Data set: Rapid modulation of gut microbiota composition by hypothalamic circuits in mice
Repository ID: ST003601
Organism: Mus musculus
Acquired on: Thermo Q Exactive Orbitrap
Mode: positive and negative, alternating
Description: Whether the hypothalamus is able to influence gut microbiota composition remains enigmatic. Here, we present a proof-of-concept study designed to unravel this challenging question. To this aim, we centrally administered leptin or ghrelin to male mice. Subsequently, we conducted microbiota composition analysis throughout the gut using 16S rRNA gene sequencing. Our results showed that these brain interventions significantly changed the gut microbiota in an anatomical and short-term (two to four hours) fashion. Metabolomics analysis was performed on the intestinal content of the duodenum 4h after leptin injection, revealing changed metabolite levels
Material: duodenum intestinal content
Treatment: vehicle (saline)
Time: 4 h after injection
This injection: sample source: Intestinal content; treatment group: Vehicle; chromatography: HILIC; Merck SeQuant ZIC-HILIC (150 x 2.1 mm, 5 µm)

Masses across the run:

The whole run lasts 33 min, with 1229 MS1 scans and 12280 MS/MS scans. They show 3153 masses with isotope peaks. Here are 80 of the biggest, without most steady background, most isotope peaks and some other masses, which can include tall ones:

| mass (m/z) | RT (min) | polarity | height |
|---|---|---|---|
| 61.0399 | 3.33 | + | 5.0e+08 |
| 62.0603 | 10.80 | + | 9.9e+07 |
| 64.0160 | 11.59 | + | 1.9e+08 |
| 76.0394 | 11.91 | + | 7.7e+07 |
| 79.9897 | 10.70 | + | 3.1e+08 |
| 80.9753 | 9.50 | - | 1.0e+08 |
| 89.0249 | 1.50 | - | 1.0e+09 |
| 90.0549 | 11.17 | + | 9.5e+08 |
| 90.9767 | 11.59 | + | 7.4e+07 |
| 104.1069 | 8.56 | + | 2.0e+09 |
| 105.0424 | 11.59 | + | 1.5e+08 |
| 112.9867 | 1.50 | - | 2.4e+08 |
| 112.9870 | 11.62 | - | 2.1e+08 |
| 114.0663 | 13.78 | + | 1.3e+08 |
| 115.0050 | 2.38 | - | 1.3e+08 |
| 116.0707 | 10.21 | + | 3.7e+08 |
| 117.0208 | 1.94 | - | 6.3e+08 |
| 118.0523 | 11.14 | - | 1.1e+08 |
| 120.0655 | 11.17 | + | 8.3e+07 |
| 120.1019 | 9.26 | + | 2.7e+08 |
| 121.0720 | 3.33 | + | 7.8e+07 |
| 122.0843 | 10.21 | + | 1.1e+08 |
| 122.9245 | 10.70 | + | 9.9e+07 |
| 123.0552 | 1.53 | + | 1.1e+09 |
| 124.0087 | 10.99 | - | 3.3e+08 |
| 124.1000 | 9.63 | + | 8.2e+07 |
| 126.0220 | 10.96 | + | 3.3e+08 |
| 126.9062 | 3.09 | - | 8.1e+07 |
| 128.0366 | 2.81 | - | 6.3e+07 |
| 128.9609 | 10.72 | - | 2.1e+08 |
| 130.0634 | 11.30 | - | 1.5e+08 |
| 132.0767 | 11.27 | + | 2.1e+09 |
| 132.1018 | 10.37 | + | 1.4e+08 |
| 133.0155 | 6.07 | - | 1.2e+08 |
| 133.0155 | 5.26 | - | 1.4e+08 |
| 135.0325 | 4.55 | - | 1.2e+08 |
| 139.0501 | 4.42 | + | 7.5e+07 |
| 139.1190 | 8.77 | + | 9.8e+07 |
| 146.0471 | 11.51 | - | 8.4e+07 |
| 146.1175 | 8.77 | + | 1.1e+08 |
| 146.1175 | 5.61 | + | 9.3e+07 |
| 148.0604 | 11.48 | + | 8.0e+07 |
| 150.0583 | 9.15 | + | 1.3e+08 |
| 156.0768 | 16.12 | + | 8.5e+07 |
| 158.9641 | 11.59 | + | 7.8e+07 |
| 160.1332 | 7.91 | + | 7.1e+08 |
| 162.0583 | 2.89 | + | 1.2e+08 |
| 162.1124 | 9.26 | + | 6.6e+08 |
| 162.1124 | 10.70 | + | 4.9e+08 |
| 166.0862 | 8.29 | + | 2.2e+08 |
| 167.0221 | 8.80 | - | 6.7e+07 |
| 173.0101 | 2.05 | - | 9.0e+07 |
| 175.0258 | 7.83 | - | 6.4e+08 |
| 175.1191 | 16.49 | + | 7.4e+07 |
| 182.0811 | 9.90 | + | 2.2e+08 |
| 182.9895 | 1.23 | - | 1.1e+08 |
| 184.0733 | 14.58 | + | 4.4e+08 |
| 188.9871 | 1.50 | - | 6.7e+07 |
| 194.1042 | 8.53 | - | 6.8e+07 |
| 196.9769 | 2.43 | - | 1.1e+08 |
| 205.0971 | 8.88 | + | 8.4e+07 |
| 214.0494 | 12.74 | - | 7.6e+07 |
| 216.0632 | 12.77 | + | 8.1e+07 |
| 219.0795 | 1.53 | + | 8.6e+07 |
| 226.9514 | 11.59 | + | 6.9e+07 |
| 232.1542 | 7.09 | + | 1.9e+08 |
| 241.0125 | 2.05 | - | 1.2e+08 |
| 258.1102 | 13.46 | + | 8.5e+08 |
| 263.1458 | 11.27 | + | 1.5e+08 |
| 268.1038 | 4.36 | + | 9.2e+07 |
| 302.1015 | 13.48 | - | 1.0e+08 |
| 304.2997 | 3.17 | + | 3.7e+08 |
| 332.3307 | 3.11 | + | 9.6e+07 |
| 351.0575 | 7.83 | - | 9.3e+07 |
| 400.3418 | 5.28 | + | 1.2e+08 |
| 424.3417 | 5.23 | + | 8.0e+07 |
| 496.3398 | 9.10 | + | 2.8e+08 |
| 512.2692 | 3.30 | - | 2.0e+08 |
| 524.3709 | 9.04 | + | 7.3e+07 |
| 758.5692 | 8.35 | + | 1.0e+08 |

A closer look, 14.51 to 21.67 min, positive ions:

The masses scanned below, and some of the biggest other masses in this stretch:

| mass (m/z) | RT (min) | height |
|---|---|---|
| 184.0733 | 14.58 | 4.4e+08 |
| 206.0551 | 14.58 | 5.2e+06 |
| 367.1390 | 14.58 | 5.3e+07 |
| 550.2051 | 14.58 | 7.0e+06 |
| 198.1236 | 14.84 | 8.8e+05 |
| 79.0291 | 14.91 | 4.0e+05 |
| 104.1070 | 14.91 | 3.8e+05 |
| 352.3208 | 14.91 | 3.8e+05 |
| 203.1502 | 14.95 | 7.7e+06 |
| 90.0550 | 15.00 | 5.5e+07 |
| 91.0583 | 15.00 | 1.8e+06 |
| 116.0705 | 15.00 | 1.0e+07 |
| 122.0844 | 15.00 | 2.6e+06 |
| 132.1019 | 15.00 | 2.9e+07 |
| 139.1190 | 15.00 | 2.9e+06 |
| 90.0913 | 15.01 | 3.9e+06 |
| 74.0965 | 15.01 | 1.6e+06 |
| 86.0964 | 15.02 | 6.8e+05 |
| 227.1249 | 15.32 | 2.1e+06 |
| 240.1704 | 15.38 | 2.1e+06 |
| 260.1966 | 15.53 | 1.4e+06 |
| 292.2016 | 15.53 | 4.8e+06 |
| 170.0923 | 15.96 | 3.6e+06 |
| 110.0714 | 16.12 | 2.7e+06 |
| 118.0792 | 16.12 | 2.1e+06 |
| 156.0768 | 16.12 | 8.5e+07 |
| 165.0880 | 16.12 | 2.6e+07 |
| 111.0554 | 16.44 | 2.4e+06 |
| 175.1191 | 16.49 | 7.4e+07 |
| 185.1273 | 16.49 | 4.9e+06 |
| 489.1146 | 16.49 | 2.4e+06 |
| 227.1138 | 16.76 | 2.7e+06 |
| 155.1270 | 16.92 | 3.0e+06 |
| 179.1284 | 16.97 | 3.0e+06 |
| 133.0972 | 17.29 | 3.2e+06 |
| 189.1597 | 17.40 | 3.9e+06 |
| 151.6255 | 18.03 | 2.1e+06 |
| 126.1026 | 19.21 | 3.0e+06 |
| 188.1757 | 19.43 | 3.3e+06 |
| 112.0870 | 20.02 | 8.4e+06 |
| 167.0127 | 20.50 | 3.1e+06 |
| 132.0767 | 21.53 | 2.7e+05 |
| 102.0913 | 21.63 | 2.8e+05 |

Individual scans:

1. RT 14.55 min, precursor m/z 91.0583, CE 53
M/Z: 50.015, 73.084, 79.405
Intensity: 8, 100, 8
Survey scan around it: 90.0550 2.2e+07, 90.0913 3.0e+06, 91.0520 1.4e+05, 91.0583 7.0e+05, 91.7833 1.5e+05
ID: Ion formula C3H8NO2+; adduct and structure open. The selected precursor is its M+1 isotope peak.

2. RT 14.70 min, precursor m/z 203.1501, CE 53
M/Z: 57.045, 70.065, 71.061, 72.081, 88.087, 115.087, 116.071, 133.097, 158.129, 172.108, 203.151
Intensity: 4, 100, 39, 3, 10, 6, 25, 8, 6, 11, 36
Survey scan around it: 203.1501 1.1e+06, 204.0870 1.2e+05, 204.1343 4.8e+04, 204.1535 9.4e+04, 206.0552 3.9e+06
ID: C8H18N4O2, seen as [M+H]+. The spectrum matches Symmetric dimethylarginine, CN=C(NC)NCCCC(N)C(=O)O (MSI level 2). Class: Carboxylic acids and derivatives.

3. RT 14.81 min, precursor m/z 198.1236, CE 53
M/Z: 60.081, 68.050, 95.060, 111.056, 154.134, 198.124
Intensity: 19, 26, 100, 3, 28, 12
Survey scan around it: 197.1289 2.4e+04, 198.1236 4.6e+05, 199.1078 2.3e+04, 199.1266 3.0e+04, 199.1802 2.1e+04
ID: Ion formula C9H16N3O2+; adduct and structure open. Class: Carboxylic acids and derivatives.

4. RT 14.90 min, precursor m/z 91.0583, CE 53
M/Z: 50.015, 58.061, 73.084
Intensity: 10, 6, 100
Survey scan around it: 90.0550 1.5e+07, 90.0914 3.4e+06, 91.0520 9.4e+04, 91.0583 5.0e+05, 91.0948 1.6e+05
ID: Ion formula C3H8NO2+; adduct and structure open. The selected precursor is its M+1 isotope peak.

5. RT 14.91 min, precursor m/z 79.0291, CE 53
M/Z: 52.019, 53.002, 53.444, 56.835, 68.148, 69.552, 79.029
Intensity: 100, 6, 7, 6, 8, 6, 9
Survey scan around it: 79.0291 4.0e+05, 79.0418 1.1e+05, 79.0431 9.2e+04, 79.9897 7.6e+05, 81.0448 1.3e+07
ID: Ion C4H3N2+, likely [M+H]+ of C4H2N2; structure open.

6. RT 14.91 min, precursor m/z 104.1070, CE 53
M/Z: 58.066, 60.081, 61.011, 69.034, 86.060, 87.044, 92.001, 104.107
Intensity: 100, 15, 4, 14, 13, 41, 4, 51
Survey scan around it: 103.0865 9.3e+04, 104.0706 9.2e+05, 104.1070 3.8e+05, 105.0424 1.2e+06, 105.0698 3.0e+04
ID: [M]+ of C5H14NO: Choline, C[N+](C)(C)CCO. Class: Organonitrogen compounds.
Chance of each structure for C5H14NO [M]+:
- Choline, C[N+](C)(C)CCO, p=0.94
- something else, p=0.06

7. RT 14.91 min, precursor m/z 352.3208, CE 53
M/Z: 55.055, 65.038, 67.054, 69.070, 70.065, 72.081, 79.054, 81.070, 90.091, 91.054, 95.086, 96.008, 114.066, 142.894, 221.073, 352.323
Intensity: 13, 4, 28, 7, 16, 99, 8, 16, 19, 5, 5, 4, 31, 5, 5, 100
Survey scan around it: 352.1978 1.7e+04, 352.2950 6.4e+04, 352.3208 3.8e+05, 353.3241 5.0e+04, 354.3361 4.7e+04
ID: Peaks explained: 90.091 C4H12NO+, 81.070 C6H9+, 72.081 C4H10N+, 67.054 C5H7+. [M+H]+ of C22H41NO2; a weak lead is 2-(dimethylamino)ethyl (9Z,12Z)-octadeca-9,12-dienoate, CCCCCC=CCC=CCCCCCCCC(=O)OCCN(C)C or something close to it. Class: Fatty Acyls.

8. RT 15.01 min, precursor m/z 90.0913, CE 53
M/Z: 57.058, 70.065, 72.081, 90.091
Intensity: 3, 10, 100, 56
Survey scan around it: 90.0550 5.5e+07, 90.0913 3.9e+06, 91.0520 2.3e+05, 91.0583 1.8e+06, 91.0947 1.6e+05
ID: [M+H]+ of C4H11NO, probably Dimethylethanolamine, CN(C)CCO. Class: Organonitrogen compounds. The spectrum may be mixed.
Chance of each structure for C4H11NO [M+H]+:
- Dimethylethanolamine, CN(C)CCO, p=0.77
- something else, p=0.23

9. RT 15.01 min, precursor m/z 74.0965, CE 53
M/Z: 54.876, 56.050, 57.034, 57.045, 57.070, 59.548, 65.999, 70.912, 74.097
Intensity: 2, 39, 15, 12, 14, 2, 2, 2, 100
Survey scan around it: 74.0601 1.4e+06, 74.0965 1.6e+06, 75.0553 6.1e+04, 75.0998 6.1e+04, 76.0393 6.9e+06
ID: Tentative composition C4H12N+. The spectrum may be mixed.

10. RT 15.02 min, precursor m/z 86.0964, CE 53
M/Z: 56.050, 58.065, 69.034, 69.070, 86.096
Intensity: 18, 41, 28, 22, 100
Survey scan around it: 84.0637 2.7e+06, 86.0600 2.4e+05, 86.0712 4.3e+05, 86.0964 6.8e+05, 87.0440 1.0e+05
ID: Ion C5H12N+, likely [M+H]+ of C5H11N; structure open. The spectrum may be mixed.
Chance of each structure for C5H11N [M+H]+:
- Piperidine, C1CCNCC1, p=0.20
- 3-methylbutan-1-imine, CC(C)CC=N, p=0.10
- 2-methylbutan-1-imine, CCC(C)C=N, p=0.04
- something else, p=0.66

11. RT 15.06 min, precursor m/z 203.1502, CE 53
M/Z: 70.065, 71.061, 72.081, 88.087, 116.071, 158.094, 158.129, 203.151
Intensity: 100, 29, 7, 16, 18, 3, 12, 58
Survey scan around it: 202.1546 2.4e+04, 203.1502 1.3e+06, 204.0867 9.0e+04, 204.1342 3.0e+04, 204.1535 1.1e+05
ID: Ion C8H19N4O2+, likely [M+H]+ of C8H18N4O2; structure open. Class: Carboxylic acids and derivatives.

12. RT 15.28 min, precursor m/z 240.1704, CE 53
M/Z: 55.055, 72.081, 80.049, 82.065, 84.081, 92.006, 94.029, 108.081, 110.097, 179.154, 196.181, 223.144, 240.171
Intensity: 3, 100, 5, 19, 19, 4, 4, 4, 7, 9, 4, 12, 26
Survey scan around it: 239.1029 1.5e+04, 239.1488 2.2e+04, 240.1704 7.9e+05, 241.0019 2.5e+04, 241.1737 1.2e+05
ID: Fragments: 82.065 C5H8N+, 72.081 C4H10N+. Ion C12H22N3O2+, likely [M+H]+ of C12H21N3O2; structure open. Class: Pyrroles.
Chance of each structure for C12H21N3O2 [M+H]+:
- NCCCCNCCCn1cccc1C(=O)O (in silico), p=0.14
- something else, p=0.86

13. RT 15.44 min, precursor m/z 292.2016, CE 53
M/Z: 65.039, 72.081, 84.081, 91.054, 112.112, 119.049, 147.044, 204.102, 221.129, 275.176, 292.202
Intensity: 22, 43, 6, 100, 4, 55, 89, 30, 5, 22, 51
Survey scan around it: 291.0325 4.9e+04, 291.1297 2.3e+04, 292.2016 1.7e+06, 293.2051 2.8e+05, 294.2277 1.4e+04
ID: Assigned product ions: 147.044 C9H7O2+, 91.054 C7H7+. Ion C16H26N3O2+, likely [M+H]+ of C16H25N3O2; structure open.
Chance of each structure for C16H25N3O2 [M+H]+:
- NCCCCNCCCNC(=O)C=Cc1ccc(O)cc1 (in silico), p=0.19
- p-Coumaroyl spermidine, NCCCNCCCCNC(=O)C=Cc1ccc(O)cc1, p=0.13
- something else, p=0.68

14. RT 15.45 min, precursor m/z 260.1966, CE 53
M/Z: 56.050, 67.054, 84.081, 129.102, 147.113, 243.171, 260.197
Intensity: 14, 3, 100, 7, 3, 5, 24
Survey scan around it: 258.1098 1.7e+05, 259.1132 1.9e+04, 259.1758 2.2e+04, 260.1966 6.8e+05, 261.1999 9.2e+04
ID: Peaks explained: 84.081 C5H10N+, 56.050 C3H6N+. C12H25N3O3, seen as [M+H]+. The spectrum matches H-Lys-Leu-OH, CC(C)CC(NC(=O)C(N)CCCCN)C(=O)O (MSI level 2). Isomers are not excluded. Class: Organic acids and derivatives > Carboxylic acids and derivatives.

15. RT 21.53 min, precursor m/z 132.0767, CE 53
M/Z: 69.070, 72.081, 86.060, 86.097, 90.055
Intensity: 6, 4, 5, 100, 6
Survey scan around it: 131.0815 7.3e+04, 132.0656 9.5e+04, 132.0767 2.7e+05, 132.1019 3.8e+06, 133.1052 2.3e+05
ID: Ion formula C4H10N3O2+; adduct and structure open. Some main peaks are unassigned, so the spectrum may be mixed. The spectrum may be mixed.

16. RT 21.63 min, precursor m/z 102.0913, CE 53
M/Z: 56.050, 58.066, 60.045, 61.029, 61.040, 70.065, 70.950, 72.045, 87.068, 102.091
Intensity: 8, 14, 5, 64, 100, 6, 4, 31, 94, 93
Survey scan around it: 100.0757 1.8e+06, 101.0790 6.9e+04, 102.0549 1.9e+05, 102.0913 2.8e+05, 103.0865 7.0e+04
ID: Assigned product ions: 72.045 C3H6NO+, 58.066 C3H8N+. Ion formula C5H12NO+; adduct and structure open. The spectrum may be mixed.

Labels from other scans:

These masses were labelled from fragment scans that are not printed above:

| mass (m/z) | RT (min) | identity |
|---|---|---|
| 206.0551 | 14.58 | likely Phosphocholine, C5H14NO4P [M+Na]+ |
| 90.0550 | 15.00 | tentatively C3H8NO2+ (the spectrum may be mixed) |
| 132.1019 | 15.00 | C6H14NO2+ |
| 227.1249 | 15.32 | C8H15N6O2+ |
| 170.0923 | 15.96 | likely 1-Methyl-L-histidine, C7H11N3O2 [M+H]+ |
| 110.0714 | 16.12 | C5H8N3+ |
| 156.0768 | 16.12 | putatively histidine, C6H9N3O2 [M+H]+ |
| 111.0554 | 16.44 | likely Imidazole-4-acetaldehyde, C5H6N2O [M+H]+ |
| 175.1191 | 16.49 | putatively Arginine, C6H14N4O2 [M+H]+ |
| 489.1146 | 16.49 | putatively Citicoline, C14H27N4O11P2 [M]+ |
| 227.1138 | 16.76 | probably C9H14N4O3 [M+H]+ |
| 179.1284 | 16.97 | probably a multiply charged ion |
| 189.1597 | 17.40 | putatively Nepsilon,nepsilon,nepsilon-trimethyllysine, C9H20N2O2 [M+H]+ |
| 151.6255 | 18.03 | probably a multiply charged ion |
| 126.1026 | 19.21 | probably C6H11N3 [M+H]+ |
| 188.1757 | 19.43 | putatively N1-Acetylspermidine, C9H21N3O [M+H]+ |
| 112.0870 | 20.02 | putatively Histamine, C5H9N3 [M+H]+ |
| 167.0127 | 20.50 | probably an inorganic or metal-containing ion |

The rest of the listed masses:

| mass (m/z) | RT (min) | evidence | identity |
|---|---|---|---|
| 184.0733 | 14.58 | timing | probably [M+H]+ of the molecule that gives 206.0551 (likely Phosphocholine) |
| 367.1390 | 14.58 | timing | probably [2M+H]+ of the molecule that gives 206.0551 (likely Phosphocholine) |
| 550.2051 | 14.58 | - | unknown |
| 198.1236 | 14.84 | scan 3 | C9H16N3O2+ |
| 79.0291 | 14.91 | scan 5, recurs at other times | probably C4H2N2 [M+H]+ (perhaps background, or a peak's tail) |
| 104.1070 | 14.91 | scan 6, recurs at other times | Choline, C5H14NO [M]+ (perhaps background, or a peak's tail) |
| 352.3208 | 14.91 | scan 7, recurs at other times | tentatively 2-(dimethylamino)ethyl (9Z,12Z)-octadeca-9,12-dienoate or an isomer, C22H41NO2 [M+H]+ (perhaps background, or a peak's tail) |
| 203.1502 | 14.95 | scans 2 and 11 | putatively Symmetric dimethylarginine, C8H18N4O2 [M+H]+ |
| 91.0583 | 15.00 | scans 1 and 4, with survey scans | probably an isotope peak of 90.0550 |
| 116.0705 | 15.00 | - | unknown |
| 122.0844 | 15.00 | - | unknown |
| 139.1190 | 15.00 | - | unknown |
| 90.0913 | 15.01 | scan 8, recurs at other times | likely Dimethylethanolamine, C4H11NO [M+H]+ (the spectrum may be mixed) (perhaps background, or a peak's tail) |
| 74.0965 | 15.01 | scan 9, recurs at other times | tentatively C4H12N+ (the spectrum may be mixed) (perhaps background, or a peak's tail) |
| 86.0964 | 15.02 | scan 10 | probably C5H11N [M+H]+ (the spectrum may be mixed) |
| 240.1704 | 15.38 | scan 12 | probably C12H21N3O2 [M+H]+ |
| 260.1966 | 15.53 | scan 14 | putatively H-Lys-Leu-OH or an isomer, C12H25N3O3 [M+H]+ |
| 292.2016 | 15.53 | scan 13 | probably C16H25N3O2 [M+H]+ |
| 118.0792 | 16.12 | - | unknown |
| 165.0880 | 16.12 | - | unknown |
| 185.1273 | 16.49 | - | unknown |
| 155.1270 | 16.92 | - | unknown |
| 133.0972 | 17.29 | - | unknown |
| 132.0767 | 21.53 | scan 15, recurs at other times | probably C4H10N3O2+ (the spectrum may be mixed) (perhaps background, or a peak's tail) |
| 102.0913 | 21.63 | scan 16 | probably C5H12NO+ (the spectrum may be mixed) |

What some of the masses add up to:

- At 14.58 min, 3 masses probably come from one molecule, likely Phosphocholine (C5H14NO4P): 206.0551 [M+Na]+, 184.0733 [M+H]+ and 367.1390 [2M+H]+.